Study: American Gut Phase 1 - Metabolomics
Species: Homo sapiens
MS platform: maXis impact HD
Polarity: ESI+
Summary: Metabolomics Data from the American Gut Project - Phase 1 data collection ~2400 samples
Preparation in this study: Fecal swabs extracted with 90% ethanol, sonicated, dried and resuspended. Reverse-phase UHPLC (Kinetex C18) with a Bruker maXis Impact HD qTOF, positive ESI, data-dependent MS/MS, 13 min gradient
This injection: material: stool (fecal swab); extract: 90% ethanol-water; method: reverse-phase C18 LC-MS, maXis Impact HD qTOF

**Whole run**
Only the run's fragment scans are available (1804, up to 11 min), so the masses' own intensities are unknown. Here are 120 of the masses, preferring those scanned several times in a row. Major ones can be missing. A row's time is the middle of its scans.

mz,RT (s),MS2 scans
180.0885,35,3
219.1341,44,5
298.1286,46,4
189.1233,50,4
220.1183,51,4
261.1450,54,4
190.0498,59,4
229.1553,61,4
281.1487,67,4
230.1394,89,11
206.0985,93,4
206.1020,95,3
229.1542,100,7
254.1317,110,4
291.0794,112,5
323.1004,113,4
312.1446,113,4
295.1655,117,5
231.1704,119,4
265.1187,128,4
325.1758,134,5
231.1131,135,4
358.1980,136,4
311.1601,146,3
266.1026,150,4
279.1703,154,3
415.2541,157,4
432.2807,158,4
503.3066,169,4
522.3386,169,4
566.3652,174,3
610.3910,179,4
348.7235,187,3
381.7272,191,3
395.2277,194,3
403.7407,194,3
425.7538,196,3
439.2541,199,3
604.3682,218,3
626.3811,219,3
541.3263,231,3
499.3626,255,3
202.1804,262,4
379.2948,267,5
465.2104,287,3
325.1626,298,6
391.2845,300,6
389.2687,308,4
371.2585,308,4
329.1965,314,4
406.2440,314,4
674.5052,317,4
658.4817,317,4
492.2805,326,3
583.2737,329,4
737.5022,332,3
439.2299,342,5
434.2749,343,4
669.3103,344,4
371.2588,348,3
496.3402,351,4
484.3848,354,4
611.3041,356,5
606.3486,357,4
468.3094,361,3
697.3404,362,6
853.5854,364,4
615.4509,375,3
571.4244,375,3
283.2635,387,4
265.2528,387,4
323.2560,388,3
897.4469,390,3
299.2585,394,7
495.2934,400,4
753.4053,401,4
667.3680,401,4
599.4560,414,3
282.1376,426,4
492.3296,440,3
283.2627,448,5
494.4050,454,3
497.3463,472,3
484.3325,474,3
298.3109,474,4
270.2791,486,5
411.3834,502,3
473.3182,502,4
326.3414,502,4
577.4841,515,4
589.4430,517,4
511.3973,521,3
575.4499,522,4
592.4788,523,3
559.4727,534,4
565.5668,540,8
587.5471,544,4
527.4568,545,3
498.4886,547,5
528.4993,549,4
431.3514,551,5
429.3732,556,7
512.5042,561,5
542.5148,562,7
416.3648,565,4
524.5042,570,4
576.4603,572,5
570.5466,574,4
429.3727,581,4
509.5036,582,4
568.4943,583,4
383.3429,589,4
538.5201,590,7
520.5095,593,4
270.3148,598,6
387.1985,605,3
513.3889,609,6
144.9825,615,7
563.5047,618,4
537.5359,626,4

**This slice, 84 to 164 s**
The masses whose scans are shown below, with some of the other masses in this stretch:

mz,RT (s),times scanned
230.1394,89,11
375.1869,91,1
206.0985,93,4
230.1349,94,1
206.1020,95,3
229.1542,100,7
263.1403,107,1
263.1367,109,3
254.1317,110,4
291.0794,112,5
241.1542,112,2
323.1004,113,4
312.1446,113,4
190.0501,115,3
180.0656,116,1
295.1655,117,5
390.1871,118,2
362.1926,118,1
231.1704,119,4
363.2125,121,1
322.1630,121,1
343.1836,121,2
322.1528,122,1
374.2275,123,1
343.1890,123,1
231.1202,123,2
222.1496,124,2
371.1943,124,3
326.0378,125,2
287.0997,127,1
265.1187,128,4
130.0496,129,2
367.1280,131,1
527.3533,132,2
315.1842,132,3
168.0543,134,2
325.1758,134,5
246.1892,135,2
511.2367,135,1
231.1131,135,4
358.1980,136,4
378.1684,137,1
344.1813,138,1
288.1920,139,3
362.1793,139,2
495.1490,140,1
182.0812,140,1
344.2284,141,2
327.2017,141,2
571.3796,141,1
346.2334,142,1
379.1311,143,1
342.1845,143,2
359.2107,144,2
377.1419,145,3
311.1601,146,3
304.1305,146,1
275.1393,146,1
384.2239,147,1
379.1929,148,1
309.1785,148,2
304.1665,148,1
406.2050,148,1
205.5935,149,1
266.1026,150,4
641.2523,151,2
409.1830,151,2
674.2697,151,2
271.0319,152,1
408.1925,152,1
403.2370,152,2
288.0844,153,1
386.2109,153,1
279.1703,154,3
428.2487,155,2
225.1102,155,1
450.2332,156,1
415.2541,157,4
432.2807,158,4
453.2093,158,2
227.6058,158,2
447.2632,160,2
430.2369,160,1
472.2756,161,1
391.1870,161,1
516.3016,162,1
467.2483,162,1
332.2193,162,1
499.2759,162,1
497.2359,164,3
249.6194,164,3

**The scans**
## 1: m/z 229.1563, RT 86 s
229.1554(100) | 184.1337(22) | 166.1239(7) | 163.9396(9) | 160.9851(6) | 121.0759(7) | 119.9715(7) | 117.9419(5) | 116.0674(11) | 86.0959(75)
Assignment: Losses from the precursor: CH3NO to 184.1337. Formula: undetermined. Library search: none.

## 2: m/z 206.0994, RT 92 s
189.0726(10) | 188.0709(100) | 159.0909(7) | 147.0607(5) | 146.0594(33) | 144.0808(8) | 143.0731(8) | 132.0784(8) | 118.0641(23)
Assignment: Fragments with one fitting formula: 144.0808 C10H10N+, 118.0641 C8H8N+. Formula: undetermined. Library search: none.

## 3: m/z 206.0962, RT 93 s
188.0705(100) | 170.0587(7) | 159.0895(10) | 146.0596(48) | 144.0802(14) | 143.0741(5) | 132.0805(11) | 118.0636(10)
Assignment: Formula: undetermined. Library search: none.

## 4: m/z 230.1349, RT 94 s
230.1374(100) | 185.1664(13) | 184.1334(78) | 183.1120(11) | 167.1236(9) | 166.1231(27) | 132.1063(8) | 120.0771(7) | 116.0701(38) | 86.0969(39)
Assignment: Fragments with one fitting formula: 86.0969 C5H12N+. Commonly read as 86.0969 (leucine or isoleucine immonium), though other structures fit. Formula: undetermined. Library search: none.

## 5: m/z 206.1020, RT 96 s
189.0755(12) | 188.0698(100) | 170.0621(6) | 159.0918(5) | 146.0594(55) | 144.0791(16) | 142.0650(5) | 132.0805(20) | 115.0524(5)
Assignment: Tentative composition C8H16NO5+. The call may need more than this one scan. Much of the strong signal is not assigned to this ion.

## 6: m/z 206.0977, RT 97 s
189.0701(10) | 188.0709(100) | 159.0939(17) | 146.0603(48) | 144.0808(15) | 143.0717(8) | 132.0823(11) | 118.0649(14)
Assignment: Losses from the precursor: NH3 to 189.0701. Fragments with one fitting formula: 118.0649 C8H8N+. Formula: undetermined. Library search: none.

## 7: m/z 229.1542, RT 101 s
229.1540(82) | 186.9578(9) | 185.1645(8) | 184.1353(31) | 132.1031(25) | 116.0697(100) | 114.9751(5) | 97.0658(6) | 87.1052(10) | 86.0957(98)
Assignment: C11H21N2O3+; most likely C11H20N2O3 as [M+H]+. No structure assigned. Estimated probability 0.92. Likely class: Carboxylic acids and derivatives.
Annotated peaks: 229.1540 C11H21N2O3+ (precursor); 185.1645 C10H21N2O+ (CO2 lost); 116.0697 C5H10NO2+; 86.0957 C5H12N+
Possible structures for C11H20N2O3 [M+H]+ (probability): H-Ile-Pro-OH, CCC(C)C(N)C(=O)N1CCCC1C(=O)O (14%); Leucylproline, CC(C)CC(N)C(=O)N1CCCC1C(=O)O (11%); not listed (75%)

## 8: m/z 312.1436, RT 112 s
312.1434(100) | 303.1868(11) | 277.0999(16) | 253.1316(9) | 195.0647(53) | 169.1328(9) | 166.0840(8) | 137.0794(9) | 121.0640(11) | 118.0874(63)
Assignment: Tentative composition C15H22NO6+.

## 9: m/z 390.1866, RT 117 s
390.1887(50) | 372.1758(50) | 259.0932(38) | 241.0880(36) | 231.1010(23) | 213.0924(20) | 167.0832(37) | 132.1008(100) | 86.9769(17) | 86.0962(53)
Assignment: Tentative composition C16H28N3O8+. A better scan would help confirm this. Estimated probability 0.72.
Annotated peaks: 390.1887 C16H28N3O8+ (precursor); 372.1758 C16H26N3O7+ (H2O lost); 259.0932 C10H15N2O6+; 231.1010 C14H15O3+; 132.1008 C6H14NO2+; 86.0962 C5H12N+
Possible structures for C16H27N3O8 [M+H]+ (probability): Glu-Glu-Ile, CCC(C)C(NC(=O)C(CCC(=O)O)NC(=O)C(N)CCC(=O)O)C(=O)O (12%); Glu-Glu-Leu, CC(C)CC(NC(=O)C(CCC(=O)O)NC(=O)C(N)CCC(=O)O)C(=O)O (11%); not listed (77%)

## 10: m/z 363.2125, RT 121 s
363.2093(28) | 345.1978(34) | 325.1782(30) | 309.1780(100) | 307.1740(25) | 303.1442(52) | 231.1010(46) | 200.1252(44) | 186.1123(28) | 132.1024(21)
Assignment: Fragments with one fitting formula: 132.1024 C6H14NO2+. Ranked ion formulas (unconfirmed): C16H31N2O7+ 0.09. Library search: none.

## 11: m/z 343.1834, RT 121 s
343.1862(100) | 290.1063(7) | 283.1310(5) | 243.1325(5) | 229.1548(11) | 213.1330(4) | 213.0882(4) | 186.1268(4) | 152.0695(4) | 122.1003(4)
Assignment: Formula: undetermined. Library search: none.

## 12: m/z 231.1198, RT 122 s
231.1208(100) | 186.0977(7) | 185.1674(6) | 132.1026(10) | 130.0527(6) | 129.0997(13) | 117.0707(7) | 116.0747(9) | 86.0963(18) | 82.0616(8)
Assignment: Losses from the precursor: CH3NO to 186.0977. Fragments with one fitting formula: 86.0963 C5H12N+. Commonly read as 86.0963 (leucine or isoleucine immonium), though other structures fit. Formula: undetermined. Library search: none.

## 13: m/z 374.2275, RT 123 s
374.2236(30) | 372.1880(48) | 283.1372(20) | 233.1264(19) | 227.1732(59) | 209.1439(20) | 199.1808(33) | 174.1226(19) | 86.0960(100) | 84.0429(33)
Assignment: Fragments with one fitting formula: 174.1226 C7H16N3O2+, 86.0960 C5H12N+. Commonly read as 86.0960 (leucine or isoleucine immonium), though other structures fit. Formula: undetermined. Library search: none.

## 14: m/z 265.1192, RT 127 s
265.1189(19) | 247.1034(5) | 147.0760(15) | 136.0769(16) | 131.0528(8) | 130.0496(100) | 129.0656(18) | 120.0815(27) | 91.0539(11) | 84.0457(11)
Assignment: [M+H]+ of C13H16N2O4. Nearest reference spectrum Phenylacetylglutamine, N=C(O)CCC(N=C(O)Cc1ccccc1)C(=O)O; the fit is partial, so an isomer is as likely. Compound class: Carboxylic acids and derivatives.
Annotated peaks: 265.1189 C13H17N2O4+ (precursor); 147.0760 C5H11N2O3+; 130.0496 C5H8NO3+; 129.0656 C5H9N2O2+; 91.0539 C7H7+

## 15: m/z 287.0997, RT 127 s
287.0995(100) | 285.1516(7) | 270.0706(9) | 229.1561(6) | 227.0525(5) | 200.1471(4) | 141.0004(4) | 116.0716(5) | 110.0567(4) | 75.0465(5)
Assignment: Elutes with scan 14, and together they fit one molecule, C13H16N2O4, as [M+H]+ there and [M+Na]+ here. The ion is then C13H16N2NaO4+.

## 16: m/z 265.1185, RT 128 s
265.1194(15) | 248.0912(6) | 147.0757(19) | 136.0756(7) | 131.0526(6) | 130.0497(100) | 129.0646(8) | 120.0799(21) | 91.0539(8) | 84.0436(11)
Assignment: C13H16N2O4, seen as [M+H]+. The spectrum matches Phenylacetylglutamine, N=C(O)CCC(N=C(O)Cc1ccccc1)C(=O)O (MSI level 2). (Organic acids and derivatives > Carboxylic acids and derivatives).
Annotated peaks: 265.1194 C13H17N2O4+ (precursor); 248.0912 C13H14NO4+ (NH3 lost); 147.0757 C5H11N2O3+; 136.0756 C8H10NO+ (piece *N=C(O)Cc1ccccc1); 130.0497 C5H8NO3+ (piece *C(CCC(=N)O)C(=O)O); 129.0646 C5H9N2O2+; 91.0539 C7H7+ benzyl/tropylium; 84.0436 C4H6NO+

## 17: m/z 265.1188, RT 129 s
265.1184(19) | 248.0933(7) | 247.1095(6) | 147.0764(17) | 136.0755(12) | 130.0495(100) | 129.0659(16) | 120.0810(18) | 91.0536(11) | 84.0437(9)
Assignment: Level 2: Phenylacetylglutamine | C13H16N2O4 | [M+H]+ | N=C(O)CCC(N=C(O)Cc1ccccc1)C(=O)O. Belongs to Carboxylic acids and derivatives.
Annotated peaks: 265.1184 C13H17N2O4+ (precursor); 147.0764 C5H11N2O3+; 136.0755 C8H10NO+ (piece *N=C(O)Cc1ccccc1); 130.0495 C5H8NO3+ (piece *C(CCC(=N)O)C(=O)O); 129.0659 C5H9N2O2+; 91.0536 C7H7+ benzyl/tropylium; 84.0437 C4H6NO+

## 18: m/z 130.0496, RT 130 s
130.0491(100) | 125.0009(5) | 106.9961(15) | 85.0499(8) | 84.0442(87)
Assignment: The ion is C5H8NO3+. May be an in-source fragment. Estimated probability 1.00.
Annotated peaks: 130.0491 C5H8NO3+ (precursor); 84.0442 C4H6NO+ (CH2O2 lost)

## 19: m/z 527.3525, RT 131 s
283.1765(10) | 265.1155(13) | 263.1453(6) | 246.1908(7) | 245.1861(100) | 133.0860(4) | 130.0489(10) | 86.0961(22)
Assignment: Fragments with one fitting formula: 130.0489 C5H8NO3+, 86.0961 C5H12N+. Commonly read as 86.0961 (leucine or isoleucine immonium), though other structures fit. Formula: undetermined. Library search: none.

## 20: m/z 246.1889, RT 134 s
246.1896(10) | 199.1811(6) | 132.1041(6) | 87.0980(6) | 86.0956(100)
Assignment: C12H25N2O3+; most likely C12H24N2O3 as [M+H]+. No structure assigned. Estimated probability 0.84. Likely class: Carboxylic acids and derivatives. What was isolated is the M+1 isotope of that ion.

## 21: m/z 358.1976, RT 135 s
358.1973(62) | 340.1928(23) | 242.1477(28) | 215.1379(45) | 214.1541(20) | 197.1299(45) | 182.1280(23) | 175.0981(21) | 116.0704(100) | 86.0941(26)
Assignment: C16H28N3O6+; most likely C16H27N3O6 as [M+H]+. No structure assigned. Estimated probability 0.74.
Annotated peaks: 358.1973 C16H28N3O6+ (precursor); 215.1379 C10H19N2O3+; 214.1541 C10H20N3O2+; 182.1280 C9H16N3O+; 175.0981 C11H13NO+•; 116.0704 C5H10NO2+
Possible structures (probability): Glu-Ile-Pro, CCC(C)C(NC(=O)C(N)CCC(=O)O)C(=O)N1CCCC1C(=O)O as [M+H]+ (19%); Glu-Leu-Pro, CC(C)CC(NC(=O)C(N)CCC(=O)O)C(=O)N1CCCC1C(=O)O as [M+H]+ (13%); CCC(C)C(NC(=O)C1OC1C(C)=O)C(=O)N1CCCC1C(=O)O as [M+NH4]+ (4%); not listed (64%)

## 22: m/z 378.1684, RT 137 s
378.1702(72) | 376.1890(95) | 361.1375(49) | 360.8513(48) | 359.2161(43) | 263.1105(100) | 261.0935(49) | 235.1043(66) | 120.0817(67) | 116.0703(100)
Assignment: Fragments with one fitting formula: 116.0703 C5H10NO2+. Formula: undetermined. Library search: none.

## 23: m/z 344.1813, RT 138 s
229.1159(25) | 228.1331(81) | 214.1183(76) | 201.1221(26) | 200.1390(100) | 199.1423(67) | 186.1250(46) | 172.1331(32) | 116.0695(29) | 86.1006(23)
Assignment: Tentative composition C15H26N3O6+. A better scan would help confirm this. Estimated probability 0.62.
Annotated peaks: 228.1331 C10H18N3O3+; 214.1183 C9H16N3O3+; 201.1221 C9H17N2O3+; 200.1390 C9H18N3O2+; 172.1331 C9H18NO2+; 116.0695 C5H10NO2+
Possible structures for C15H25N3O6 [M+H]+ (probability): Leu-Asp-Pro, CC(C)CC(N)C(=O)NC(CC(=O)O)C(=O)N1CCCC1C(=O)O (8%); Ile-Asp-Pro, CCC(C)C(N)C(=O)NC(CC(=O)O)C(=O)N1CCCC1C(=O)O (7%); Asp-Ile-Pro, CCC(C)C(NC(=O)C(N)CC(=O)O)C(=O)N1CCCC1C(=O)O (4%); not listed (81%)

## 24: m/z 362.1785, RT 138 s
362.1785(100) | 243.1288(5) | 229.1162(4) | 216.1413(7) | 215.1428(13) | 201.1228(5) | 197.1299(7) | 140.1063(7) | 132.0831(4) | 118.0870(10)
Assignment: Tentative composition C16H28NO8+. A better scan would help confirm this.

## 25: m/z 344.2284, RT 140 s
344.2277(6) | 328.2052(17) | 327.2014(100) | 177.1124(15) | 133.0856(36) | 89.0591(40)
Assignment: [M+NH4]+ of C14H30O8: heptaethylene glycol, OCCOCCOCCOCCOCCOCCOCCO. Estimated probability 0.97. Likely class: Organooxygen compounds.
Annotated peaks: 344.2277 C14H34NO8+ (precursor); 327.2014 C14H31O8+ (NH3 lost); 177.1124 C8H17O4+ (piece *CCOCCOCCOCCO); 133.0856 C6H13O3+ (piece *CCOCCOCCO); 89.0591 C4H9O2+ (piece *CCOCCO)
Possible structures for C14H30O8 [M+NH4]+ (probability): heptaethylene glycol, OCCOCCOCCOCCOCCOCCOCCO (97%); not listed (3%)

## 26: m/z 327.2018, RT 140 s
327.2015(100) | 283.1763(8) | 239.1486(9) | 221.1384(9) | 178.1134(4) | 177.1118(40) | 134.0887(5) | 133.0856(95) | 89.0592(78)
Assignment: Appears at about the same time as scan 25, and the two masses fit one molecule, C14H30O8, as [M+NH4]+ there and [M+H]+ here. So this ion is probably C14H31O8+.
Annotated peaks: 327.2015 C14H31O8+ (precursor); 239.1486 C10H23O6+ (C4H8O2 lost); 221.1384 C10H21O5+; 177.1118 C8H17O4+; 133.0856 C6H13O3+; 89.0592 C4H9O2+

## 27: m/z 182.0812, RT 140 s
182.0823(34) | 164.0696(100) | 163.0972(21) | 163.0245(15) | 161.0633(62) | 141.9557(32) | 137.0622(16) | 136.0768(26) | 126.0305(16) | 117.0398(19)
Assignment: C9H12NO3+; most likely C9H11NO3 as [M+H]+. No structure assigned.

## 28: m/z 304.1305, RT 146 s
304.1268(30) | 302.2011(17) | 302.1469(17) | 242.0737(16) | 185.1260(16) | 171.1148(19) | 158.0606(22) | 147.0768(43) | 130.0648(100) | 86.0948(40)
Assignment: C15H18N3O4+; most likely C15H17N3O4 as [M+H]+. No structure assigned.

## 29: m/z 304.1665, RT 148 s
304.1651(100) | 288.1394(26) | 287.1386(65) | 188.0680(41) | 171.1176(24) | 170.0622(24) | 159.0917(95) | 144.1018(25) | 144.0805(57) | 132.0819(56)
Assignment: C16H22N3O3+; most likely C16H21N3O3 as [M+H]+. No structure assigned.

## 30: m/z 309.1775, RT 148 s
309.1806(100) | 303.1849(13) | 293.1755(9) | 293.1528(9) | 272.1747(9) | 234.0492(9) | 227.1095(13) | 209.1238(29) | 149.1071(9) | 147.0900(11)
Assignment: Formula: undetermined. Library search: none.

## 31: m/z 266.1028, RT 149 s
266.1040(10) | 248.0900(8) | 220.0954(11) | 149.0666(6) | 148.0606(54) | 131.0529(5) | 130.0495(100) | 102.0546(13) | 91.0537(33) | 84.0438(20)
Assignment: [M+H]+ of N-Phenylacetylglutamic acid (C13H15NO5); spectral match. O=C(O)CCC(NC(=O)Cc1ccccc1)C(=O)O. Belongs to Carboxylic acids and derivatives.
Annotated peaks: 266.1040 C13H16NO5+ (precursor); 220.0954 C12H14NO3+ (CH2O2 lost); 148.0606 C5H10NO4+ (piece *NC(CCC(=O)O)C(=O)O); 130.0495 C5H8NO3+; 102.0546 C4H8NO2+; 91.0537 C7H7+ benzyl/tropylium; 84.0438 C4H6NO+

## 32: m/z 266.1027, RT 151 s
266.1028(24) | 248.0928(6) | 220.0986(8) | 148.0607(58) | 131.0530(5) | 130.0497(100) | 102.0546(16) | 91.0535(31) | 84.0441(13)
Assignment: Level 2: N-Phenylacetylglutamic acid | C13H15NO5 | [M+H]+ | C(CC(=O)O)C(NC(=O)Cc1ccccc1)C(=O)O. Belongs to Carboxylic acids and derivatives.
Annotated peaks: 266.1028 C13H16NO5+ (precursor); 148.0607 C5H10NO4+ (piece *NC(CCC(=O)O)C(=O)O); 130.0497 C5H8NO3+; 102.0546 C4H8NO2+; 91.0535 C7H7+ benzyl/tropylium; 84.0441 C4H6NO+

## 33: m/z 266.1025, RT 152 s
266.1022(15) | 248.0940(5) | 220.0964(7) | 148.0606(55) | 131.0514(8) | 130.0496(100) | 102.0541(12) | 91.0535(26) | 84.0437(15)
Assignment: C13H15NO5, seen as [M+H]+. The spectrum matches N-Phenylacetylglutamic acid, O=C(O)CCC(NC(=O)Cc1ccccc1)C(=O)O (MSI level 2). Compound class: Organic acids and derivatives > Carboxylic acids and derivatives.
Annotated peaks: 266.1022 C13H16NO5+ (precursor); 220.0964 C12H14NO3+ (CH2O2 lost); 148.0606 C5H10NO4+ (piece *NC(CCC(=O)O)C(=O)O); 130.0496 C5H8NO3+; 102.0541 C4H8NO2+; 91.0535 C7H7+ benzyl/tropylium; 84.0437 C4H6NO+

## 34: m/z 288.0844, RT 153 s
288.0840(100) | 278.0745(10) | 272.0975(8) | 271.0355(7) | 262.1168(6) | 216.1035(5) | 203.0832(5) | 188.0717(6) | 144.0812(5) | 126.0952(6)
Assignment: Comes out with scan 31, and the two masses fit one molecule, C13H15NO5, as [M+H]+ there and [M+Na]+ here. The ion is then C13H15NNaO5+.

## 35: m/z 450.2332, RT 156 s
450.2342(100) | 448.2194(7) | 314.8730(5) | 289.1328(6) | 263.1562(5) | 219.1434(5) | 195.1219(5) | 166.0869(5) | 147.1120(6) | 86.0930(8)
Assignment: Tentative composition C19H33N5NaO6+. Another ion of the same compound would help confirm this.

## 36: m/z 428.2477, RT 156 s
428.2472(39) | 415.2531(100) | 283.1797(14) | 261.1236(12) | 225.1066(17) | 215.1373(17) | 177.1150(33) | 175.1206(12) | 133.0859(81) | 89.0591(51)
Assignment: Fragments with one fitting formula: 133.0859 C6H13O3+, 89.0591 C4H9O2+. Commonly read as 133.0859 (polyethylene glycol unit), 89.0591 (polyethylene glycol unit), though other structures fit. Formula: undetermined. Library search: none.

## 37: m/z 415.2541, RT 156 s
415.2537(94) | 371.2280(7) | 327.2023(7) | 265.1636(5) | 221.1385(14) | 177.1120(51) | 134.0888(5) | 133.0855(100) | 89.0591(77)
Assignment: C18H38O10, seen as [M+H]+. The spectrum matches Nonaethylene glycol, OCCOCCOCCOCCOCCOCCOCCOCCOCCO (MSI level 2). Belongs to Organic oxygen compounds > Organooxygen compounds.
Annotated peaks: 415.2537 C18H39O10+ (precursor); 371.2280 C16H35O9+ (C2H4O lost); 327.2023 C14H31O8+ (piece *OCCOCCOCCOCCOCCOCCOCCO); 265.1636 C12H25O6+ (piece *CCOCCOCCOCCOCCOCCO); 221.1385 C10H21O5+ (piece *CCOCCOCCOCCOCCO); 177.1120 C8H17O4+ (piece *CCOCCOCCOCCO); 133.0855 C6H13O3+ (piece *CCOCCOCCO); 89.0591 C4H9O2+ (piece *CCOCCO)

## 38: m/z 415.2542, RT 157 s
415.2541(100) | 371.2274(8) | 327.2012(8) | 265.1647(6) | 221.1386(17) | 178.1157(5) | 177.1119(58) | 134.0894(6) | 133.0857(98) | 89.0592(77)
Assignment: [M+H]+, C18H38O10, C(COCCOCCOCCO)OCCOCCOCCOCCOCCO, Nonaethylene glycol [level 2]. Class: Organic oxygen compounds / Organooxygen compounds.
Annotated peaks: 415.2541 C18H39O10+ (precursor); 371.2274 C16H35O9+ (C2H4O lost); 327.2012 C14H31O8+ (piece *OCCOCCOCCOCCOCCOCCOCCO); 265.1647 C12H25O6+ (piece *CCOCCOCCOCCOCCOCCO); 221.1386 C10H21O5+ (piece *CCOCCOCCOCCOCCO); 177.1119 C8H17O4+ (piece *CCOCCOCCOCCO); 133.0857 C6H13O3+ (piece *CCOCCOCCO); 89.0592 C4H9O2+ (piece *CCOCCO)

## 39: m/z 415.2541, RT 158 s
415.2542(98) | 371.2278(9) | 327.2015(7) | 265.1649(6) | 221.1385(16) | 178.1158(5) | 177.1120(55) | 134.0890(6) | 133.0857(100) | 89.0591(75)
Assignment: C18H38O10, seen as [M+H]+. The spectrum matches Nonaethylene glycol, OCCOCCOCCOCCOCCOCCOCCOCCOCCO (MSI level 2). Belongs to Organic oxygen compounds / Organooxygen compounds.
Annotated peaks: 415.2542 C18H39O10+ (precursor); 371.2278 C16H35O9+ (C2H4O lost); 327.2015 C14H31O8+ (piece *OCCOCCOCCOCCOCCOCCOCCO); 265.1649 C12H25O6+ (piece *CCOCCOCCOCCOCCOCCO); 221.1385 C10H21O5+ (piece *CCOCCOCCOCCOCCO); 177.1120 C8H17O4+ (piece *CCOCCOCCOCCO); 133.0857 C6H13O3+ (piece *CCOCCOCCO); 89.0591 C4H9O2+ (piece *CCOCCO)

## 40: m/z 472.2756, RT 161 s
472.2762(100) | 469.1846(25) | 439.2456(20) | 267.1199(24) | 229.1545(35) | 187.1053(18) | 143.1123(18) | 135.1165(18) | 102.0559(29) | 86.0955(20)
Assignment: Tentative composition C20H42NO11+. A better scan would help confirm this.

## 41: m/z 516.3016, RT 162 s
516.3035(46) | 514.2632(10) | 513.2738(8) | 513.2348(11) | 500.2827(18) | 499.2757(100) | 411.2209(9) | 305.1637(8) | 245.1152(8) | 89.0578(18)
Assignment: C22H46NO12+; most likely C22H42O12 as [M+NH4]+. No structure assigned. A better scan would help confirm this. Estimated probability 0.77.
Annotated peaks: 516.3035 C22H46NO12+ (precursor); 499.2757 C22H43O12+ (NH3 lost); 411.2209 C18H35O10+; 245.1152 C15H17O3+
Possible structures for C22H42O12 [M+NH4]+ (probability): OCCOCCOCCOCCOC1COC2C(OCCOCCOCCOCCO)COC12 (33%); O=C(CCCCC(=O)OCCOCCOCCOCCO)OCCOCCOCCOCCO (5%); not listed (62%)

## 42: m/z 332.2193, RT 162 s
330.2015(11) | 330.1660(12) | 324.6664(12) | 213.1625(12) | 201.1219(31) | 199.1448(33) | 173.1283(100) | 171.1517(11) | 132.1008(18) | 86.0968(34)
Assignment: Fragments with one fitting formula: 86.0968 C5H12N+. Commonly read as 86.0968 (leucine or isoleucine immonium), though other structures fit. Formula: undetermined. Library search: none.

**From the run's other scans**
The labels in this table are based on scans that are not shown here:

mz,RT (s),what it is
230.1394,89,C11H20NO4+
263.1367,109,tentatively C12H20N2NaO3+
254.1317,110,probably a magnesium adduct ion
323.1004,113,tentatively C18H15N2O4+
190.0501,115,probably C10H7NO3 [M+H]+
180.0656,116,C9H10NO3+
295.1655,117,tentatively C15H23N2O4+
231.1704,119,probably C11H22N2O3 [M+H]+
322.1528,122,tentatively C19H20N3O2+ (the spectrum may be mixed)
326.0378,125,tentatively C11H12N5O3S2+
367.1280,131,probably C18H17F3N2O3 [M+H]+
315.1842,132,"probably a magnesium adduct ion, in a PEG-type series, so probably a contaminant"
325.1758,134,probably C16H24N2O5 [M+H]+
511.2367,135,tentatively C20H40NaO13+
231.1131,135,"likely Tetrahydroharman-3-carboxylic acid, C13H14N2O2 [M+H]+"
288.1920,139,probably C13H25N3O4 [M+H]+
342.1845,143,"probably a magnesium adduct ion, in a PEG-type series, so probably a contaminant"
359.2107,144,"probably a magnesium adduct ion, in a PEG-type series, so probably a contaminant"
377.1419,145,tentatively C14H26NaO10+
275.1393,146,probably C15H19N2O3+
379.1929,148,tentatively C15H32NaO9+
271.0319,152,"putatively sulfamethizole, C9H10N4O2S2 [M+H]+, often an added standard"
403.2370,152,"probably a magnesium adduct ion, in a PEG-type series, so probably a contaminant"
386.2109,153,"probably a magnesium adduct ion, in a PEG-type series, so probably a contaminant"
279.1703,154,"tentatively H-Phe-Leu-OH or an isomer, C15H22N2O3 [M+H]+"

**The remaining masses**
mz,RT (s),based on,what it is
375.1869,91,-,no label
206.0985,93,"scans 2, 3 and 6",no label
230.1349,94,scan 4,no label
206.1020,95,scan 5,tentatively C8H16NO5+ (the spectrum may be mixed)
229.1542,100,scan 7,probably C11H20N2O3 [M+H]+
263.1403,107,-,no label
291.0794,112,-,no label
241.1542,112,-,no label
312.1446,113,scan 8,tentatively C15H22NO6+
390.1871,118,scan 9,tentatively C16H28N3O8+
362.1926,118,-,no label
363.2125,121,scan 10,no label
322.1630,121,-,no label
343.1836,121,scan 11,no label
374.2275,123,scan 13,no label
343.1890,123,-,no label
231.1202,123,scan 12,no label
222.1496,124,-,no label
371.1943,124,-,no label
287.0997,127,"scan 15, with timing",probably [M+Na]+ of the molecule that gives 265.1187 (putatively Phenylacetylglutamine)
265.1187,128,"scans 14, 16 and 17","putatively Phenylacetylglutamine, C13H16N2O4 [M+H]+"
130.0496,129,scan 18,C5H8NO3+
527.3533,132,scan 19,no label
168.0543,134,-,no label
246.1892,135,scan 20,perhaps an isotope peak of C12H25N2O3+
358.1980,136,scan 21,probably C16H27N3O6 [M+H]+
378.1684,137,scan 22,no label
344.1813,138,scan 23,tentatively C15H26N3O6+
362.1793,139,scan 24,tentatively C16H28NO8+
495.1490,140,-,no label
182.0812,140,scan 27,probably C9H11NO3 [M+H]+
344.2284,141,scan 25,"heptaethylene glycol, C14H30O8 [M+NH4]+, usually a lab contaminant"
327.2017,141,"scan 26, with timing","probably [M+H]+ of the molecule that gives 344.2284 (heptaethylene glycol), usually a lab contaminant"
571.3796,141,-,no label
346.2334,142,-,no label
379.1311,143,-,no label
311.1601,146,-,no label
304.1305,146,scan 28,probably C15H17N3O4 [M+H]+
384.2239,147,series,"likely an ethoxylated polymer, in a series with steps of C2H4O"
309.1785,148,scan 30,no label
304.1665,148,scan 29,probably C16H21N3O3 [M+H]+
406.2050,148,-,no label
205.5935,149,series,"likely an ethoxylated polymer, in a series with steps of C2H4O"
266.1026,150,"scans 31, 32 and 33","putatively N-Phenylacetylglutamic acid, C13H15NO5 [M+H]+"
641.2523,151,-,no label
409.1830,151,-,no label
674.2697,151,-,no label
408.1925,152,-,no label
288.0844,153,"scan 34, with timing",probably [M+Na]+ of the molecule that gives 266.1026 (putatively N-Phenylacetylglutamic acid)
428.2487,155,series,"likely an ethoxylated polymer, in a series with steps of C2H4O"
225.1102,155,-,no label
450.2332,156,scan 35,tentatively C19H33N5NaO6+
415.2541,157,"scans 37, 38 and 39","putatively Nonaethylene glycol, C18H38O10 [M+H]+, usually a lab contaminant"
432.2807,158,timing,"probably [M+NH4]+ of the molecule that gives 415.2541 (putatively Nonaethylene glycol), usually a lab contaminant"
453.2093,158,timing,"probably [M+K]+ of the molecule that gives 415.2541 (putatively Nonaethylene glycol), usually a lab contaminant"
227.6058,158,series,"likely an ethoxylated polymer, in a series with steps of C2H4O"
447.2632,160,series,"likely an ethoxylated polymer, in a series with steps of C2H4O"
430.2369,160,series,"likely an ethoxylated polymer, in a series with steps of C2H4O"
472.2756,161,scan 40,"tentatively C20H42NO11+, in a PEG-type series, so probably a contaminant"
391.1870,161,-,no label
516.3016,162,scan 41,"probably C22H42O12 [M+NH4]+, in a PEG-type series, so probably a contaminant"
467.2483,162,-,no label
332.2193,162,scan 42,no label
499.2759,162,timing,"probably [M+H]+ of the molecule that gives 516.3016 (C22H42O12), in a PEG-type series, so probably a contaminant"
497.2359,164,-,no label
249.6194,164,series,"likely an ethoxylated polymer, in a series with steps of C2H4O"

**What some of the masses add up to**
- At 128 s, 2 masses probably come from one molecule, putatively Phenylacetylglutamine (C13H16N2O4): 265.1187 [M+H]+ and 287.0997 [M+Na]+.
- At 141 s, 2 masses probably come from one molecule, heptaethylene glycol (C14H30O8), usually a lab contaminant: 344.2284 [M+NH4]+ and 327.2017 [M+H]+.
- At 150 s, 2 masses probably come from one molecule, putatively N-Phenylacetylglutamic acid (C13H15NO5): 266.1026 [M+H]+ and 288.0844 [M+Na]+.
- At 157 s, 3 masses probably come from one molecule, putatively Nonaethylene glycol (C18H38O10), usually a lab contaminant: 415.2541 [M+H]+, 432.2807 [M+NH4]+ and 453.2093 [M+K]+.
- At 162 s, 2 masses probably come from one molecule, C22H42O12, in a PEG-type series, so probably a contaminant: 516.3016 [M+NH4]+ and 499.2759 [M+H]+.